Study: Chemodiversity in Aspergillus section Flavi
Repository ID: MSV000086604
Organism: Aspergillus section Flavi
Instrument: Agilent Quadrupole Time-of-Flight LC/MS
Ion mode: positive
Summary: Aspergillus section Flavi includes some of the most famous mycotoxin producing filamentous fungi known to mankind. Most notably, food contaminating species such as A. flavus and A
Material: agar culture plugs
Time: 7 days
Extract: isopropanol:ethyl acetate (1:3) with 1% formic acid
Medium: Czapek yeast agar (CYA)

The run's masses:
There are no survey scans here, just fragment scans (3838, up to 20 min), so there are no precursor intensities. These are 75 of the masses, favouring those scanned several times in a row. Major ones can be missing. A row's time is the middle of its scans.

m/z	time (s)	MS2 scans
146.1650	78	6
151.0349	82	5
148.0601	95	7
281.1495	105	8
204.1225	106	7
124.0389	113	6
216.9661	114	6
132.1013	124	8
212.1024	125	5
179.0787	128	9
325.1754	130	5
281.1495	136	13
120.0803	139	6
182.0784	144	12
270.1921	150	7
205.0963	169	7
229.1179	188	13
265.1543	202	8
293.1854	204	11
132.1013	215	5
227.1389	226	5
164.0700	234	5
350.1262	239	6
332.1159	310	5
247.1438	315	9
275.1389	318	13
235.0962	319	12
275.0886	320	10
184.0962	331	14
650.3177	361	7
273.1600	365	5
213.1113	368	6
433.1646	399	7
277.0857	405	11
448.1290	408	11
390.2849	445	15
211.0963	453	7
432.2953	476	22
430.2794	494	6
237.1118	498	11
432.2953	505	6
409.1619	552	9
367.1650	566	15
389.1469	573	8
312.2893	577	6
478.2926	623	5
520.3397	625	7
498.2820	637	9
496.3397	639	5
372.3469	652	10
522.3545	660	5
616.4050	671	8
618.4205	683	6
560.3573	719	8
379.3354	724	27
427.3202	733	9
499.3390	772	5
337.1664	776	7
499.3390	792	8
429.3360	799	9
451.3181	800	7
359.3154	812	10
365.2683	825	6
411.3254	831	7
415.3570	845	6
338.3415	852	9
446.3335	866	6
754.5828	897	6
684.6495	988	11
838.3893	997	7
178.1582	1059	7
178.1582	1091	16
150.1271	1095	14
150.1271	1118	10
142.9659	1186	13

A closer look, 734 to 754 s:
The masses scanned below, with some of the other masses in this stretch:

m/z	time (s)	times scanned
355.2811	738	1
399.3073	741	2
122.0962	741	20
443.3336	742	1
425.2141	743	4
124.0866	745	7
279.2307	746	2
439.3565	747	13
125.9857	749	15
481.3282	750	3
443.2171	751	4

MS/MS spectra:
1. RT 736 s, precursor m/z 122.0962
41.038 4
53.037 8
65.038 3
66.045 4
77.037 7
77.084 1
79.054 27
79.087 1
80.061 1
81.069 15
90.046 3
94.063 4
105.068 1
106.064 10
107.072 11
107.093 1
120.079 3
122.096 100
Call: Ion formula C8H12N+; adduct and structure open. Estimated probability 0.98. Likely class: Pyridines and derivatives. This scan alone may not settle the call.
Peak assignments: 41.038 = C3H5+ loss of C5H7N; 65.038 = C5H5+ loss of C3H7N; 79.054 = C6H7+ loss of C2H5N; 81.069 = C6H9+ loss of C2H3N; 106.064 = C7H8N+ loss of CH4; 107.072 = C7H9N+•; 122.096 = C8H12N+ precursor

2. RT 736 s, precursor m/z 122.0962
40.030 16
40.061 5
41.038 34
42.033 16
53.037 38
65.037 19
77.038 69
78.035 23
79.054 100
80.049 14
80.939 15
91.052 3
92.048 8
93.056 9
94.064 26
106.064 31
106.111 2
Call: Likely formula C8H11N ([M+H]+, ion C8H12N+). Estimated probability 0.93. Likely class: Pyridines and derivatives. This scan alone may not settle the call.
Candidates for C8H11N [M+H]+, with the chance of each: 2,4,6-Trimethylpyridine, Cc1cc(C)nc(C)c1 13%; 2,3,6-trimethylpyridine, Cc1ccc(C)c(C)n1 4%; something else 83%
Peak assignments: 41.038 = C3H5+ loss of C5H7N; 42.033 = C2H4N+ loss of C6H8; 65.037 = C5H5+ loss of C3H7N; 77.038 = C6H5+ loss of C2H7N; 78.035 = C5H4N+ loss of C3H8; 79.054 = C6H7+ loss of C2H5N; 80.049 = C5H6N+ loss of C3H6; 94.064 = C6H8N+ loss of C2H4; 106.064 = C7H8N+ loss of CH4

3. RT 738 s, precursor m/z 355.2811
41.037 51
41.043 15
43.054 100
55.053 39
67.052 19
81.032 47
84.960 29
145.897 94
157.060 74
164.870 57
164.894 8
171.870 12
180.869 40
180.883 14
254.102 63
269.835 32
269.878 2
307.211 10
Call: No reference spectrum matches. Formula: undetermined. By mass alone: 43.054 C3H7+.

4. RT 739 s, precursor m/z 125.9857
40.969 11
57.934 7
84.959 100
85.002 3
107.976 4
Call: Reads as inorganic or metal-containing ion. Estimated probability 0.65.

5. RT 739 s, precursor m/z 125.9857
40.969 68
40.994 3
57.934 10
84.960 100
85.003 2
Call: Reads as inorganic or metal-containing ion. This scan alone may not settle the call. Estimated probability 0.78.

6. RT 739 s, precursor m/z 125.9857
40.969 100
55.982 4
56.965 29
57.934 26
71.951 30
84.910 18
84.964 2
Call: Reads as inorganic or metal-containing ion. Estimated probability 0.80.

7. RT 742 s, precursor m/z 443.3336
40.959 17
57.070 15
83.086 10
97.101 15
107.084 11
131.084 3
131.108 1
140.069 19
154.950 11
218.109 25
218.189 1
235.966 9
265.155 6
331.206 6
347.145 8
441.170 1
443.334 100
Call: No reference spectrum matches. Formula: undetermined. By mass alone: 97.101 C7H13+, 83.086 C6H11+, 57.070 C4H9+.

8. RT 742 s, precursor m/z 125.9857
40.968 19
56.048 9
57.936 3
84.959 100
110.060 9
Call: Reads as inorganic or metal-containing ion. Estimated probability 0.65.

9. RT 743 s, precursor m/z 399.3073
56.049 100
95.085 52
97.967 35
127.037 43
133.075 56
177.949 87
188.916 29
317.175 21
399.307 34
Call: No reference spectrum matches. Formula: undetermined. By mass alone: 95.085 C7H11+, 56.049 C3H6N+.

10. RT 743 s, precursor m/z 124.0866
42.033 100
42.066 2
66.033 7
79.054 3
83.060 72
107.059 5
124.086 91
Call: Ion formula C6H10N3+; adduct and structure open. This scan alone may not settle the call. Estimated probability 0.98.
Peak assignments: 42.033 = C2H4N+ loss of C4H6N2; 66.033 = C4H4N+ loss of C2H6N2; 83.060 = C4H7N2+ loss of C2H3N; 124.086 = C6H10N3+ precursor

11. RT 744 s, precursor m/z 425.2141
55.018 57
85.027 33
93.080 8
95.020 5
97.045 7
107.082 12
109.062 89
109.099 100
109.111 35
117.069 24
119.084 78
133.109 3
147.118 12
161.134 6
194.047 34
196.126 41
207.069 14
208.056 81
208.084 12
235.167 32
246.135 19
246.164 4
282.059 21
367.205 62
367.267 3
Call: Ion formula probably C20H34NaO8+. Estimated probability 0.55.
Peak assignments: 55.018 = C3H3O+; 85.027 = C4H5O2+; 109.062 = C5H10NaO+; 117.069 = C9H9+; 235.167 = C13H24NaO2+

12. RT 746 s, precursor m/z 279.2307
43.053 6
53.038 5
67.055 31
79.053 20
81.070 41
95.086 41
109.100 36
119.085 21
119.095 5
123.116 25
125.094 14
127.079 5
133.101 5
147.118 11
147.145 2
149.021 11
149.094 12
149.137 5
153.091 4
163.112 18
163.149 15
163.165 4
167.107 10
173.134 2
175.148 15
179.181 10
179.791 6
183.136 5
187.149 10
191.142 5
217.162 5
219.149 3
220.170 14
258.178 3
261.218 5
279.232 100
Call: Ion formula C18H31O2+; adduct and structure open. Estimated probability 0.99.
Peak assignments: 53.038 = C4H5+; 67.055 = C5H7+; 79.053 = C6H7+; 81.070 = C6H9+; 95.086 = C7H11+; 109.100 = C8H13+; 119.085 = C9H11+; 123.116 = C9H15+; 133.101 = C10H13+; 153.091 = C9H13O2+; 163.149 = C12H19+; 167.107 = C10H15O2+; 175.148 = C13H19+; 191.142 = C13H19O+ loss of C5H12O; 279.232 = C18H31O2+ precursor

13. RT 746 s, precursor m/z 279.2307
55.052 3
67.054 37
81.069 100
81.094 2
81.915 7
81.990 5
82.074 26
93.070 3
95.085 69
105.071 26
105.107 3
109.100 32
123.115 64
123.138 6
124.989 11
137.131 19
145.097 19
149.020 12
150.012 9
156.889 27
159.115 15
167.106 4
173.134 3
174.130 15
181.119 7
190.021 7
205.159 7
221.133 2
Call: Ion formula C18H31O2+; adduct and structure open. This scan alone may not settle the call.

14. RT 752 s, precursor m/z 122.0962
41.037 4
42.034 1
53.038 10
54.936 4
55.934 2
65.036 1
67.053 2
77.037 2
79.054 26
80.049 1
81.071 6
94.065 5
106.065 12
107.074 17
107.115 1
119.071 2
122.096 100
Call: Likely formula C8H11N ([M+H]+, ion C8H12N+). Estimated probability 0.93. Likely class: Pyridines and derivatives. This scan alone may not settle the call.
Candidates for C8H11N [M+H]+, with the chance of each: 2,4,6-Trimethylpyridine, Cc1cc(C)nc(C)c1 26%; 2,3,6-trimethylpyridine, Cc1ccc(C)c(C)n1 6%; 2,3,5-Trimethylpyridine, Cc1cnc(C)c(C)c1 4%; something else 64%
Peak assignments: 42.034 = C2H4N+ loss of C6H8; 53.038 = C4H5+ loss of C4H7N; 79.054 = C6H7+ loss of C2H5N; 80.049 = C5H6N+ loss of C3H6; 94.065 = C6H8N+ loss of C2H4; 106.065 = C7H8N+ loss of CH4; 107.074 = C7H9N+•; 122.096 = C8H12N+ precursor

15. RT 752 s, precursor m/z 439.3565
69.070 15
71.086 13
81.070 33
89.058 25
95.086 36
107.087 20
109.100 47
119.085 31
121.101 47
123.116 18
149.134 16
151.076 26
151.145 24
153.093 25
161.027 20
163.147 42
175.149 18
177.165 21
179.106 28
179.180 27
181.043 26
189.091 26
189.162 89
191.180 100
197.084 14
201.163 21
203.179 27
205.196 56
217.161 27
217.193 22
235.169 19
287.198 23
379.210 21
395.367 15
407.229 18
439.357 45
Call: Ion formula C30H47O2+; adduct and structure open.

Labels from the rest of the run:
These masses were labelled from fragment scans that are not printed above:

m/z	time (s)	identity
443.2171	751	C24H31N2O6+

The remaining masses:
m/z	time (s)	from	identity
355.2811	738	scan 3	no label
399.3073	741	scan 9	no label
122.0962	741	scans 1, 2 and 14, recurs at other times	probably C8H11N [M+H]+ (perhaps background, or a peak's tail)
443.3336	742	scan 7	no label
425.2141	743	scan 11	tentatively C20H34NaO8+
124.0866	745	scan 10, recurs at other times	probably C6H10N3+ (perhaps background, or a peak's tail)
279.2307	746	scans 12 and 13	C18H31O2+
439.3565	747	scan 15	probably C30H47O2+
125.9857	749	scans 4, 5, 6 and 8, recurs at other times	probably an inorganic or metal-containing ion (perhaps background, or a peak's tail)
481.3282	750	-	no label